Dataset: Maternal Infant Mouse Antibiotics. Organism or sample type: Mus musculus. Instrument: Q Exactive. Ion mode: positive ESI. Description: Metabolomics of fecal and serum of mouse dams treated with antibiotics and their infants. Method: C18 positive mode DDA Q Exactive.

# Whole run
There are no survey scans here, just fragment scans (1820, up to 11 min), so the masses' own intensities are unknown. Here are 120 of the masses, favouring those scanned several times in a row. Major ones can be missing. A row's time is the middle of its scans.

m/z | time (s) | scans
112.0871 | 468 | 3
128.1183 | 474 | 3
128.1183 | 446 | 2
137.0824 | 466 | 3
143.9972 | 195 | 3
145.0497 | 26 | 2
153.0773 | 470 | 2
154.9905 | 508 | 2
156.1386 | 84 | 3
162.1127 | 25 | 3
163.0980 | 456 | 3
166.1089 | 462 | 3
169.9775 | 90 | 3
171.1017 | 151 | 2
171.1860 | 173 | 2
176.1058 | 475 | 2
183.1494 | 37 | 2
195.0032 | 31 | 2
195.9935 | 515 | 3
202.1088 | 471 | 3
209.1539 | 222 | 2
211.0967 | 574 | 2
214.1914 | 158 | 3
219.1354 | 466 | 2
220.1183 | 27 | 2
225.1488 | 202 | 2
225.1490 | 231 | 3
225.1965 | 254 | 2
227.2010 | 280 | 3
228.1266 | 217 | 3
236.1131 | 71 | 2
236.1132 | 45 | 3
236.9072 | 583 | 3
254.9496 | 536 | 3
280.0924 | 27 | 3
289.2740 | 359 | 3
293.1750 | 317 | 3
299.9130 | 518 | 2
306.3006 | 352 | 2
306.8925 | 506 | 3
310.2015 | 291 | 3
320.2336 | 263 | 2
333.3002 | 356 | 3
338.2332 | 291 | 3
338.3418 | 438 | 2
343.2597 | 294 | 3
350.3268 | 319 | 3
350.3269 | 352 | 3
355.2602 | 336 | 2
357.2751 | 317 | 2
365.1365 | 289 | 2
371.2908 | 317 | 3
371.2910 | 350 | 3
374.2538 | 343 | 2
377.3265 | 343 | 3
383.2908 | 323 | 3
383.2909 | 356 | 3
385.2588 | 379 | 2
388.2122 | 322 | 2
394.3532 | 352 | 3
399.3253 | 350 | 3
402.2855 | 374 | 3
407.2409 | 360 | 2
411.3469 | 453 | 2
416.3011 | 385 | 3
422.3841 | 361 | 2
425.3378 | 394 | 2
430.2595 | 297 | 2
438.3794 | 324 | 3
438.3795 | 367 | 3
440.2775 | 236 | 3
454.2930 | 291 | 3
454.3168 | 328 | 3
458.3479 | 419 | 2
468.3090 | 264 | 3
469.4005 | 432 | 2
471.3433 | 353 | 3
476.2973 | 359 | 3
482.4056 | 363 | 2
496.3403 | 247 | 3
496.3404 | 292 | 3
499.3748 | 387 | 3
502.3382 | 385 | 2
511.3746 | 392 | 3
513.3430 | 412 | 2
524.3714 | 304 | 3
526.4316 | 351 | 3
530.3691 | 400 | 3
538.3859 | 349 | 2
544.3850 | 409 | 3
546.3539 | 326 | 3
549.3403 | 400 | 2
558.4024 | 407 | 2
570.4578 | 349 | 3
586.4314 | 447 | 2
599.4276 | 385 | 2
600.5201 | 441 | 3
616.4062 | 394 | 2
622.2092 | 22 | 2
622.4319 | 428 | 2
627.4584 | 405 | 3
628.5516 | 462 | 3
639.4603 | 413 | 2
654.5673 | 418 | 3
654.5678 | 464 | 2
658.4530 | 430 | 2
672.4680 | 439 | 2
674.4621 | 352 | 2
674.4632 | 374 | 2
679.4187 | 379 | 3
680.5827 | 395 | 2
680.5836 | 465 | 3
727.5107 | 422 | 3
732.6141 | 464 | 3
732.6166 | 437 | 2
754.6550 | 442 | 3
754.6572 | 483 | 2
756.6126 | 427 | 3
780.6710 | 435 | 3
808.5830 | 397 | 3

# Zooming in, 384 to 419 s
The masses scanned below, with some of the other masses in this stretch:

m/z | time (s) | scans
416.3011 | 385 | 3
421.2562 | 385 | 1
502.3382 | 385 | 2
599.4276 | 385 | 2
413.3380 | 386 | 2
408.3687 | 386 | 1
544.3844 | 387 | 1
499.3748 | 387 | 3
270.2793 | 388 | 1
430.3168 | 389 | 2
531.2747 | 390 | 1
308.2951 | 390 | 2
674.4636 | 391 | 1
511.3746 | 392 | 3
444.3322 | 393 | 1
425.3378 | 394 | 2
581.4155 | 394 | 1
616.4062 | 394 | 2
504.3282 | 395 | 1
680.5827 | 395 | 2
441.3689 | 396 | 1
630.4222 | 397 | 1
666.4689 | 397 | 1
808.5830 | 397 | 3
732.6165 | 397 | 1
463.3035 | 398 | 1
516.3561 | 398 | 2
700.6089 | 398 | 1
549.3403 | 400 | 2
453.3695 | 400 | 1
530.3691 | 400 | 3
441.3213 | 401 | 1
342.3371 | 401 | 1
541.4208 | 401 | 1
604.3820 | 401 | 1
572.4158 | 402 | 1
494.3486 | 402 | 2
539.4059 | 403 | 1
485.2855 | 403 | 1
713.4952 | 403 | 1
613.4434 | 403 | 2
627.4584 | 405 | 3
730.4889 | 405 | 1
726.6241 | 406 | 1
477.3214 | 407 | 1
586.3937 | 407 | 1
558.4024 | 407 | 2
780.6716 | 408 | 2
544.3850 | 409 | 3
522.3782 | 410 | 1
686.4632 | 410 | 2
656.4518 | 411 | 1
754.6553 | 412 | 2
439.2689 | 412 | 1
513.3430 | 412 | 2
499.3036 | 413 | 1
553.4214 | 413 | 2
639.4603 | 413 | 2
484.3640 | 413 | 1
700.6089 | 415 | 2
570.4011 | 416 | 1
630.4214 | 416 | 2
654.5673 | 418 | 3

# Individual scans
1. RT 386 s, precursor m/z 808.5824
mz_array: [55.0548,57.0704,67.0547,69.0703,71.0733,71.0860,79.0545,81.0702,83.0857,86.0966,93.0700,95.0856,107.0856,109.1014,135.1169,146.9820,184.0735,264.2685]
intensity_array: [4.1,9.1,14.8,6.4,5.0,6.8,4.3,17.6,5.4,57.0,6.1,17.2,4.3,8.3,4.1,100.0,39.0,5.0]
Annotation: Best ion formula, uncertain: C44H84NNaO8P+.
Peak assignments:
m/z 55.0548 C4H7+
m/z 57.0704 C4H9+
m/z 67.0547 C5H7+
m/z 69.0703 C5H9+
m/z 71.0860 C5H11+
m/z 79.0545 C6H7+
m/z 81.0702 C6H9+
m/z 83.0857 C6H11+
m/z 86.0966 C5H12N+
m/z 93.0700 C7H9+
m/z 95.0856 C7H11+
m/z 107.0856 C8H11+
m/z 109.1014 C8H13+
m/z 135.1169 C10H15+
m/z 146.9820 C2H5NaO4P+
m/z 264.2685 C18H34N+

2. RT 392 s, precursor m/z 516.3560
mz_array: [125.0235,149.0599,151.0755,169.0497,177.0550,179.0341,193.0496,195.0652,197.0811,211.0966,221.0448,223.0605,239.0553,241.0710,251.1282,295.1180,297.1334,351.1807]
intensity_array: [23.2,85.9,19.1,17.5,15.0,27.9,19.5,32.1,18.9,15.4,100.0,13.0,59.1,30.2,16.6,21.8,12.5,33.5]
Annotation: Best ion formula, uncertain: C27H50NO8+.
Peak assignments:
m/z 125.0235 C6H5O3+
m/z 149.0599 C9H9O2+
m/z 151.0755 C9H11O2+
m/z 169.0497 C8H9O4+
m/z 177.0550 C10H9O3+
m/z 179.0341 C9H7O4+
m/z 193.0496 C10H9O4+
m/z 195.0652 C10H11O4+
m/z 197.0811 C10H13O4+
m/z 211.0966 C11H15O4+
m/z 221.0448 C11H9O5+
m/z 223.0605 C11H11O5+
m/z 239.0553 C11H11O6+
m/z 241.0710 C11H13O6+
m/z 251.1282 C14H19O4+

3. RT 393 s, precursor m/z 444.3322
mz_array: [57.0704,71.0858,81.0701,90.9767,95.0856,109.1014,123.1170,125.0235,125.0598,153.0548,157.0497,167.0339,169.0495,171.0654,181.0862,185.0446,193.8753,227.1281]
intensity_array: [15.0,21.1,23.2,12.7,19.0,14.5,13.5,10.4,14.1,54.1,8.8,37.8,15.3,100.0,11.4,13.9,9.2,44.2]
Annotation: C24H46NO6+; most likely C24H42O6 as [M+NH4]+. No structure assigned. Class: Fatty Acyls. A better scan would help confirm this.
Ranked candidates for C24H42O6 [M+NH4]+:
0.12 CCCCCC=CCC(OC(C)=O)C(CCCCCCCC(=O)OCC)OC(C)=O (in silico)
0.88 something else
Peak assignments:
m/z 57.0704 C4H9+
m/z 71.0858 C5H11+
m/z 81.0701 C6H9+
m/z 95.0856 C7H11+
m/z 109.1014 C8H13+
m/z 123.1170 C9H15+
m/z 125.0235 C6H5O3+
m/z 125.0598 C7H9O2+
m/z 153.0548 C8H9O3+
m/z 157.0497 C7H9O4+
m/z 167.0339 C8H7O4+
m/z 169.0495 C8H9O4+
m/z 171.0654 C8H11O4+
m/z 181.0862 C10H13O3+
m/z 185.0446 C8H9O5+
m/z 227.1281 C12H19O4+

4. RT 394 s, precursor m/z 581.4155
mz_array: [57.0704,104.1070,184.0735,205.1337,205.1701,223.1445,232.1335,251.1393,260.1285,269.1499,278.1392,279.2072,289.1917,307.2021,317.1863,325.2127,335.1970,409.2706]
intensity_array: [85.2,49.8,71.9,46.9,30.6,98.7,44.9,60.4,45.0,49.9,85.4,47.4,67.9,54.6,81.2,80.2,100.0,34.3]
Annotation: Candidate ion formulas, none certain: C32H57N2O7+, score 0.22. Low-mass fragments fit 104.1070 C5H14NO+, 57.0704 C4H9+. Commonly read as 104.1070 (choline), though other structures fit.

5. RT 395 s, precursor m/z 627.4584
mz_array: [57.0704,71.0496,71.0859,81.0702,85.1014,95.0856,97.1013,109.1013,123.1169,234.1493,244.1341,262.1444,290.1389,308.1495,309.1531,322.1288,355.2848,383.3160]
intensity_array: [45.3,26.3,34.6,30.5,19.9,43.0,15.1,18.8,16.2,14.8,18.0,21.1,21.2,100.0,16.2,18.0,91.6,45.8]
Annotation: C34H63N2O8+; most likely C34H59NO8 as [M+NH4]+. No structure assigned.
Peak assignments:
m/z 57.0704 C4H9+
m/z 71.0496 C4H7O+
m/z 71.0859 C5H11+
m/z 81.0702 C6H9+
m/z 85.1014 C6H13+
m/z 95.0856 C7H11+
m/z 97.1013 C7H13+
m/z 109.1013 C8H13+
m/z 123.1169 C9H15+
m/z 234.1493 C14H20NO2+
m/z 244.1341 C15H18NO2+
m/z 262.1444 C15H20NO3+
m/z 290.1389 C16H20NO4+
m/z 308.1495 C16H22NO5+
m/z 322.1288 C16H20NO6+
m/z 355.2848 C21H39O4+
m/z 383.3160 C23H43O4+

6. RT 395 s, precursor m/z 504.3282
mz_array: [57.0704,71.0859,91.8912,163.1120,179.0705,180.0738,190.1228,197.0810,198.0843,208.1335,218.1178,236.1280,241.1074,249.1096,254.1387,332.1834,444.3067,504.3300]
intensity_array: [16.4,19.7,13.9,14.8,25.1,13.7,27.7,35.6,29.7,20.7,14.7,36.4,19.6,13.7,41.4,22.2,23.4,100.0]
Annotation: Candidate ion formulas, none certain: C24H46N3O8+, score 0.36. Losses from the precursor: C2H4O2 to 444.3067. Low-mass fragments fit 163.1120 C11H15O+, 71.0859 C5H11+, 57.0704 C4H9+.

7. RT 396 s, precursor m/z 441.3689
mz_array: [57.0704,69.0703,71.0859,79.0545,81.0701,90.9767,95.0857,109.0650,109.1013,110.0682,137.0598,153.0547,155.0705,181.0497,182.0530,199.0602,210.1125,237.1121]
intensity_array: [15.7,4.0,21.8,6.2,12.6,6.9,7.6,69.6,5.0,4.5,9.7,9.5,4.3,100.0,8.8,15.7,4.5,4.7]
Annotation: Low-mass fragments fit 153.0547 C8H9O3+, 109.0650 C7H9O+, 95.0857 C7H11+, 81.0701 C6H9+, 79.0545 C6H7+, 71.0859 C5H11+, 57.0704 C4H9+.

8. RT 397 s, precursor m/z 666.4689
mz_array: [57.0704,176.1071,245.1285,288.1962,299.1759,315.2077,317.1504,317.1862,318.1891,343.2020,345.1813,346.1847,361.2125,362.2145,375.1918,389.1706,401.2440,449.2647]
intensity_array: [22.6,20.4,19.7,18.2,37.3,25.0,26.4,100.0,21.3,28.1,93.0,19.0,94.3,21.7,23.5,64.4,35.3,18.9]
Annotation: Low-mass fragments fit 57.0704 C4H9+.

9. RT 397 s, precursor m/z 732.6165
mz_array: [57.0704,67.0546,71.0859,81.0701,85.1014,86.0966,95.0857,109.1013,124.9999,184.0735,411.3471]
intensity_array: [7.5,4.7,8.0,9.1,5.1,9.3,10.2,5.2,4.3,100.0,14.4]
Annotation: Low-mass fragments fit 109.1013 C8H13+, 95.0857 C7H11+, 86.0966 C5H12N+, 85.1014 C6H13+, 81.0701 C6H9+, 71.0859 C5H11+, 57.0704 C4H9+.

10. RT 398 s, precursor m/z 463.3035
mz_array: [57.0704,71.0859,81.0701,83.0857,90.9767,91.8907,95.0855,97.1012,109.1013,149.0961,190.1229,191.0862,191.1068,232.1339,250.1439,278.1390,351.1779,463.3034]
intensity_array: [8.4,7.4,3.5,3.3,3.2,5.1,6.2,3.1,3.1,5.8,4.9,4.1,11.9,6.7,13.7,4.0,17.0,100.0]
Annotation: Best ion formula, uncertain: C25H44NaO6+.
Peak assignments:
m/z 57.0704 C4H9+
m/z 71.0859 C5H11+
m/z 81.0701 C6H9+
m/z 83.0857 C6H11+
m/z 95.0855 C7H11+
m/z 97.1012 C7H13+
m/z 109.1013 C8H13+
m/z 149.0961 C10H13O+
m/z 191.0862 C15H11+
m/z 191.1068 C12H15O2+
m/z 351.1779 C17H28NaO6+
m/z 463.3034 C25H44NaO6+ (precursor)

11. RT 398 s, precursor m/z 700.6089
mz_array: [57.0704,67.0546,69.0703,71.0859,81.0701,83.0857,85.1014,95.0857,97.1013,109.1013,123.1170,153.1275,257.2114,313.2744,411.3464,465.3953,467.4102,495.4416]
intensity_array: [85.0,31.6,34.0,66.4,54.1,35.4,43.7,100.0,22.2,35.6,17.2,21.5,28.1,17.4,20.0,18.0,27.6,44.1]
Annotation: Best ion formula, uncertain: C41H82NO7+.
Peak assignments:
m/z 57.0704 C4H9+
m/z 67.0546 C5H7+
m/z 69.0703 C5H9+
m/z 71.0859 C5H11+
m/z 81.0701 C6H9+
m/z 83.0857 C6H11+
m/z 85.1014 C6H13+
m/z 95.0857 C7H11+
m/z 97.1013 C7H13+
m/z 109.1013 C8H13+
m/z 123.1170 C9H15+
m/z 153.1275 C10H17O+
m/z 257.2114 C15H29O3+
m/z 313.2744 C19H37O3+
m/z 411.3464 C25H47O4+
m/z 467.4102 C29H55O4+
m/z 495.4416 C31H59O4+

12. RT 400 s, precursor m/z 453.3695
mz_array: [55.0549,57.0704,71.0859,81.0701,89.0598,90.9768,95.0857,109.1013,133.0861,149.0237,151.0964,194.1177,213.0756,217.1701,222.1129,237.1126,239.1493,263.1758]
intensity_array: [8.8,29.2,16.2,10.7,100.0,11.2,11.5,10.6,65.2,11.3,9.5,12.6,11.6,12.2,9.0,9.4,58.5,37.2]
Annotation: Low-mass fragments fit 133.0861 C6H13O3+, 109.1013 C8H13+, 95.0857 C7H11+, 89.0598 C4H9O2+, 81.0701 C6H9+, 71.0859 C5H11+, 57.0704 C4H9+. Commonly read as 133.0861 (polyethylene glycol unit), 89.0598 (polyethylene glycol unit), though other structures fit.

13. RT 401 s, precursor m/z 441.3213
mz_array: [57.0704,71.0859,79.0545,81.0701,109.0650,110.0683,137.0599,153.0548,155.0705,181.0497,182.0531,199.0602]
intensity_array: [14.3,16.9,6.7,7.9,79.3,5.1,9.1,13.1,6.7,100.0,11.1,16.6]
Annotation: Best ion formula, uncertain: C25H45O6+.
Ranked candidates for C25H44O6 [M+H]+:
0.09 3,4-bis(2-ethylhexoxycarbonyl)cyclohexane-1-carboxylic acid, CCCCC(CC)COC(=O)C1CCC(C(=O)O)CC1C(=O)OCC(CC)CCCC
0.05 3,5-bis(2-ethylhexoxycarbonyl)cyclohexane-1-carboxylic acid, CCCCC(CC)COC(=O)C1CC(C(=O)O)CC(C(=O)OCC(CC)CCCC)C1
0.05 2,5-bis(2-ethylhexoxycarbonyl)cyclohexane-1-carboxylic acid, CCCCC(CC)COC(=O)C1CCC(C(=O)OCC(CC)CCCC)C(C(=O)O)C1
0.04 CC(C)CCCCCOC(=O)C1CCC(C(=O)O)CC1C(=O)OCCCCCC(C)C
0.03 3,4-bis(octoxycarbonyl)cyclohexane-1-carboxylic acid, CCCCCCCCOC(=O)C1CCC(C(=O)O)CC1C(=O)OCCCCCCCC
0.74 something else
Peak assignments:
m/z 57.0704 C4H9+
m/z 71.0859 C5H11+
m/z 79.0545 C6H7+
m/z 81.0701 C6H9+
m/z 109.0650 C7H9O+
m/z 137.0599 C8H9O2+
m/z 153.0548 C8H9O3+
m/z 155.0705 C8H11O3+
m/z 181.0497 C9H9O4+
m/z 199.0602 C9H11O5+

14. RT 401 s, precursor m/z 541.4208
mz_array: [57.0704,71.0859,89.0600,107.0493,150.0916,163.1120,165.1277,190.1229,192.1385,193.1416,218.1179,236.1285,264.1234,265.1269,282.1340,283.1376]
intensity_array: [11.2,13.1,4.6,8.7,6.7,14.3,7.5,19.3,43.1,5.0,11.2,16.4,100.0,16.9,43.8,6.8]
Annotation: Low-mass fragments fit 165.1277 C11H17O+, 163.1120 C11H15O+, 150.0916 C9H12NO+, 107.0493 C7H7O+, 71.0859 C5H11+, 57.0704 C4H9+.

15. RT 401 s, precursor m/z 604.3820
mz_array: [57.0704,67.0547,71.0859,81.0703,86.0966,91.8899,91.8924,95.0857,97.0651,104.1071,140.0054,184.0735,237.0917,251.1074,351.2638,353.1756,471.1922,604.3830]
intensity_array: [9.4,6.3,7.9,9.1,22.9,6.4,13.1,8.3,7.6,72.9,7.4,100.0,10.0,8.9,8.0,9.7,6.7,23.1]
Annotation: Low-mass fragments fit 104.1071 C5H14NO+, 97.0651 C6H9O+, 95.0857 C7H11+, 86.0966 C5H12N+, 81.0703 C6H9+, 71.0859 C5H11+, 67.0547 C5H7+, 57.0704 C4H9+. Commonly read as 104.1071 (choline), though other structures fit.

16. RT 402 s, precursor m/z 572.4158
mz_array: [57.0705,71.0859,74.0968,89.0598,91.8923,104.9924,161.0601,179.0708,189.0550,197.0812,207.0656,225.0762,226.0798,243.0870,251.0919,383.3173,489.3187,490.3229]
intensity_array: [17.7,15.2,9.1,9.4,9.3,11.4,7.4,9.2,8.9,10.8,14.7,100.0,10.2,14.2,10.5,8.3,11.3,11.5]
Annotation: Low-mass fragments fit 89.0598 C4H9O2+, 74.0968 C4H12N+, 71.0859 C5H11+, 57.0705 C4H9+.

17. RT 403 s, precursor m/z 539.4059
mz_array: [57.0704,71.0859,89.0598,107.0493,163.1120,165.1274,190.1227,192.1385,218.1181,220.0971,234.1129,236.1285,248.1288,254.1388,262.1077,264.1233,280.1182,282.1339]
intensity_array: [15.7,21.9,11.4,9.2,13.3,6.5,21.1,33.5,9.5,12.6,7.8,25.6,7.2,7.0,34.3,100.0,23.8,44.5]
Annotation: Candidate ion formulas, none certain: C30H55N2O6+, score 0.85. If right, neutral C30H51NO6, [M+NH4]+. Assuming C30H55N2O6+: fragments: 282.1339 C14H20NO5+, 280.1182 C14H18NO5+, 264.1233 C14H18NO4+, 262.1077 C14H16NO4+, 254.1388 C13H20NO4+, 248.1288 C14H18NO3+, 236.1285 C13H18NO3+, 234.1129 C13H16NO3+, 220.0971 C12H14NO3+, 218.1181 C13H16NO2+, 192.1385 C12H18NO+, 190.1227 C12H16NO+, 165.1274 C11H17O+, 163.1120 C11H15O+, 107.0493 C7H7O+, 71.0859 C5H11+, 57.0704 C4H9+.

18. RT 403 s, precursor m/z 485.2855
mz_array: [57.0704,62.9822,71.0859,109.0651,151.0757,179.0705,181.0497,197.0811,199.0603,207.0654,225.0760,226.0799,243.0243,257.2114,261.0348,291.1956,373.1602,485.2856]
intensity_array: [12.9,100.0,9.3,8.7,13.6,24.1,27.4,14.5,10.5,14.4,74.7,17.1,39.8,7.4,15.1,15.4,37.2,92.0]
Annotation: Low-mass fragments fit 151.0757 C9H11O2+, 109.0651 C7H9O+, 71.0859 C5H11+, 57.0704 C4H9+.

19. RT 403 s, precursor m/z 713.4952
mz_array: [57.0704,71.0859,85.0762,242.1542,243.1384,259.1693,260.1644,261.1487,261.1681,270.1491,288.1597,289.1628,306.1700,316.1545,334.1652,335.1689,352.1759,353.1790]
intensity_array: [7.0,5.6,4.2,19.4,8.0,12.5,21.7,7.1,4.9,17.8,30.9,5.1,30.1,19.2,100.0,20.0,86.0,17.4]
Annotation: Low-mass fragments fit 71.0859 C5H11+, 57.0704 C4H9+.

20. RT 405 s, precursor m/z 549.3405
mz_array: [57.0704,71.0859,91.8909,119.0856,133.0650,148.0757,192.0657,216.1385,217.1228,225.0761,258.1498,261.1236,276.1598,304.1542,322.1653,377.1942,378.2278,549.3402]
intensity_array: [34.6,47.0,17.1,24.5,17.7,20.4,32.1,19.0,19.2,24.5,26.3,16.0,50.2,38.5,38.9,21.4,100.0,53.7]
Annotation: Best ion formula, uncertain: C29H50NaO8+. A better scan would help confirm this.

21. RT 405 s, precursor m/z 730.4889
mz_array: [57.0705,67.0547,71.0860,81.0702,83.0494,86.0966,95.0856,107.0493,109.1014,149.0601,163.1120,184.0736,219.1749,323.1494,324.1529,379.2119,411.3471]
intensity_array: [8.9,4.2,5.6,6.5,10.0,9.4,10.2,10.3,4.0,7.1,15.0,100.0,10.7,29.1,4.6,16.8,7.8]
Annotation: Candidate ion formulas, none certain: C42H68NO9+, score 0.65. If right, neutral C42H67NO9, [M+H]+. Assuming C42H68NO9+: fragment formulas: 411.3471 C25H47O4+, 379.2119 C21H31O6+, 323.1494 C17H23O6+, 219.1749 C15H23O+, 163.1120 C11H15O+, 149.0601 C9H9O2+, 109.1014 C8H13+, 107.0493 C7H7O+, 95.0856 C7H11+, 86.0966 C5H12N+, 83.0494 C5H7O+, 81.0702 C6H9+, 71.0860 C5H11+, 67.0547 C5H7+, 57.0705 C4H9+.

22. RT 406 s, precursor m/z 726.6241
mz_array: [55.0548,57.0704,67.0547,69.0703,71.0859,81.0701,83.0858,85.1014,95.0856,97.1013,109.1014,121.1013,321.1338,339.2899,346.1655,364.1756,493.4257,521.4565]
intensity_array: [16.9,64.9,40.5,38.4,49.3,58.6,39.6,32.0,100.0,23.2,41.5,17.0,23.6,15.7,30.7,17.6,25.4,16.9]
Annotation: Best ion formula, uncertain: C43H84NO7+. Another ion of the same compound would help confirm this.
Peak assignments:
m/z 55.0548 C4H7+
m/z 57.0704 C4H9+
m/z 67.0547 C5H7+
m/z 69.0703 C5H9+
m/z 71.0859 C5H11+
m/z 81.0701 C6H9+
m/z 83.0858 C6H11+
m/z 85.1014 C6H13+
m/z 95.0856 C7H11+
m/z 97.1013 C7H13+
m/z 109.1014 C8H13+
m/z 121.1013 C9H13+
m/z 339.2899 C21H39O3+
m/z 493.4257 C31H57O4+
m/z 521.4565 C33H61O4+

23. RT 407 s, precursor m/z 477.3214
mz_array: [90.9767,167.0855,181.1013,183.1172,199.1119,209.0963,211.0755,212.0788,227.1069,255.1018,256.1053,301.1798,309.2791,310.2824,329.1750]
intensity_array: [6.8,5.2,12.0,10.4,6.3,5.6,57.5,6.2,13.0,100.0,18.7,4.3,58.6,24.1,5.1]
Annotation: Best ion formula, uncertain: C28H45O6+.
Peak assignments:
m/z 167.0855 C13H11+
m/z 181.1013 C14H13+
m/z 183.1172 C14H15+
m/z 199.1119 C14H15O+
m/z 209.0963 C15H13O+
m/z 211.0755 C14H11O2+
m/z 227.1069 C15H15O2+
m/z 255.1018 C16H15O3+
m/z 301.1798 C19H25O3+
m/z 309.2791 C20H37O2+

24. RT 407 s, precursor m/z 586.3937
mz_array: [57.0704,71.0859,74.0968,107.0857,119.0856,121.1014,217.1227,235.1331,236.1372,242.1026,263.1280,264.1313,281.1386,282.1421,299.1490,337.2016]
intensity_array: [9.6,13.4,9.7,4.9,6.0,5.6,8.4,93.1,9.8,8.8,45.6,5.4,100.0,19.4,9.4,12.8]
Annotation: Low-mass fragments fit 121.1014 C9H13+, 119.0856 C9H11+, 74.0968 C4H12N+, 71.0859 C5H11+, 57.0704 C4H9+.

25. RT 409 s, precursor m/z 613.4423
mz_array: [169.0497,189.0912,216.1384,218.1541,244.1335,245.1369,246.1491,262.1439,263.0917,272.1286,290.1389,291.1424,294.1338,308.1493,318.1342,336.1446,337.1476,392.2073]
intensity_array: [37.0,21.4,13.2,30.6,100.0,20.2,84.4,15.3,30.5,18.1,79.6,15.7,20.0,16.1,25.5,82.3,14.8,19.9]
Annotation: Candidate ion formulas, none certain: C33H61N2O8+, score 0.30. Low-mass fragments fit 169.0497 C8H9O4+.

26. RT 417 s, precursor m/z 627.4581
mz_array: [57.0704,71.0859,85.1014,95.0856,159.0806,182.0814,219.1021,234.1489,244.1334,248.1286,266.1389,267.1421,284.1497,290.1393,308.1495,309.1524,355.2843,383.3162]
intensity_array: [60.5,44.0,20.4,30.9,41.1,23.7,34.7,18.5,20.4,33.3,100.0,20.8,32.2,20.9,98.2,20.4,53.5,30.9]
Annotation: C34H63N2O8+; most likely C34H59NO8 as [M+NH4]+. No structure assigned.
Peak assignments:
m/z 57.0704 C4H9+
m/z 71.0859 C5H11+
m/z 85.1014 C6H13+
m/z 95.0856 C7H11+
m/z 159.0806 C11H11O+
m/z 182.0814 C9H12NO3+
m/z 219.1021 C13H15O3+
m/z 234.1489 C14H20NO2+
m/z 244.1334 C15H18NO2+
m/z 248.1286 C14H18NO3+
m/z 266.1389 C14H20NO4+
m/z 284.1497 C14H22NO5+
m/z 290.1393 C16H20NO4+
m/z 308.1495 C16H22NO5+
m/z 355.2843 C21H39O4+
m/z 383.3162 C23H43O4+

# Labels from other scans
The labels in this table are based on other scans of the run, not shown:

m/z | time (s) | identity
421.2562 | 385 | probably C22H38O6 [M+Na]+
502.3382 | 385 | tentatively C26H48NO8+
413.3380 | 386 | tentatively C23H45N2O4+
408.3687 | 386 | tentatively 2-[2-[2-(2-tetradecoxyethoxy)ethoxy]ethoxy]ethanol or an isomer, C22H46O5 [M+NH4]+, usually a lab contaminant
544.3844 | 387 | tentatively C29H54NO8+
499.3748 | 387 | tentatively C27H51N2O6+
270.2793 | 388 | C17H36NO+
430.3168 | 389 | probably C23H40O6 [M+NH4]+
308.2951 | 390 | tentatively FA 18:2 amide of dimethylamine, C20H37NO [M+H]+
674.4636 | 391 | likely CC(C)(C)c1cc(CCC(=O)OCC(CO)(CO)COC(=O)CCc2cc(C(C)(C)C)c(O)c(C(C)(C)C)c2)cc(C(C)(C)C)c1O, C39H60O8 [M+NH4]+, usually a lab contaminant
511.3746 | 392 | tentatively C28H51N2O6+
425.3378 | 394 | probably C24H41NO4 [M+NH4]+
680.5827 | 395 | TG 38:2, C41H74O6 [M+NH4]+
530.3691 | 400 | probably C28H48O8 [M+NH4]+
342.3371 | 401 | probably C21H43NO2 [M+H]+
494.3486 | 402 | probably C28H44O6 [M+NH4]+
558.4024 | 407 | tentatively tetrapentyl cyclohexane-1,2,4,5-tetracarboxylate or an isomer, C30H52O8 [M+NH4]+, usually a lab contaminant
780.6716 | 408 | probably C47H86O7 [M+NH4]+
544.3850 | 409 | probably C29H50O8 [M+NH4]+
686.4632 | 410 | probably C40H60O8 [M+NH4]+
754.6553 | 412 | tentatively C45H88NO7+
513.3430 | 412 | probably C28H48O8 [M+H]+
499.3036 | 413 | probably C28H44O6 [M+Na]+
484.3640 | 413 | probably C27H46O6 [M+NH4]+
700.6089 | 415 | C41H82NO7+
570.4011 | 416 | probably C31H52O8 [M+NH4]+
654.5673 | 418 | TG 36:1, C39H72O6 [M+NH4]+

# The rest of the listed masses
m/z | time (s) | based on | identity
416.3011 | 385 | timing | probably [M+NH4]+ of the molecule that gives 421.2562 (C22H38O6)
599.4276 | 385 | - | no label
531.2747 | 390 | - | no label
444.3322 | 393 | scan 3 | probably C24H42O6 [M+NH4]+
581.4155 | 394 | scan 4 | no label
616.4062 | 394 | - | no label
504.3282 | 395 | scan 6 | no label
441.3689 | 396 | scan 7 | no label
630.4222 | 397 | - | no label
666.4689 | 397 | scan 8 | no label
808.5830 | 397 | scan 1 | tentatively C44H84NNaO8P+
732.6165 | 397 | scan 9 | no label
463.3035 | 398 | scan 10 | tentatively C25H44NaO6+
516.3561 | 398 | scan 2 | tentatively C27H50NO8+
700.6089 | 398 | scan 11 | tentatively C41H82NO7+
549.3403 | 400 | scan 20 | tentatively C29H50NaO8+
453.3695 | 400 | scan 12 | no label
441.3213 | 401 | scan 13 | tentatively C25H45O6+
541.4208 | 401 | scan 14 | no label
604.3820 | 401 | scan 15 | no label
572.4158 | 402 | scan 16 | no label
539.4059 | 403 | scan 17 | no label
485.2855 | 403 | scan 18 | no label
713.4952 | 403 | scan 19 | no label
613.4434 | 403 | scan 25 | no label
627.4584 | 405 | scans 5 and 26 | probably C34H59NO8 [M+NH4]+
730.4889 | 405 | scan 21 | no label
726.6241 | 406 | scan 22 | tentatively C43H84NO7+
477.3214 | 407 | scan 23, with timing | probably [M+H]+ of the molecule that gives 494.3486 (C28H44O6)
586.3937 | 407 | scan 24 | no label
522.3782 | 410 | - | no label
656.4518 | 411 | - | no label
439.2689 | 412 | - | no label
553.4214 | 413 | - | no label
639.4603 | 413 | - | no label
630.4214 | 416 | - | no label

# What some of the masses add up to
- At 385 s, 2 masses probably come from one molecule, C22H38O6: 421.2562 [M+Na]+ and 416.3011 [M+NH4]+.
- At 402 s, 2 masses probably come from one molecule, C28H44O6: 494.3486 [M+NH4]+ and 477.3214 [M+H]+.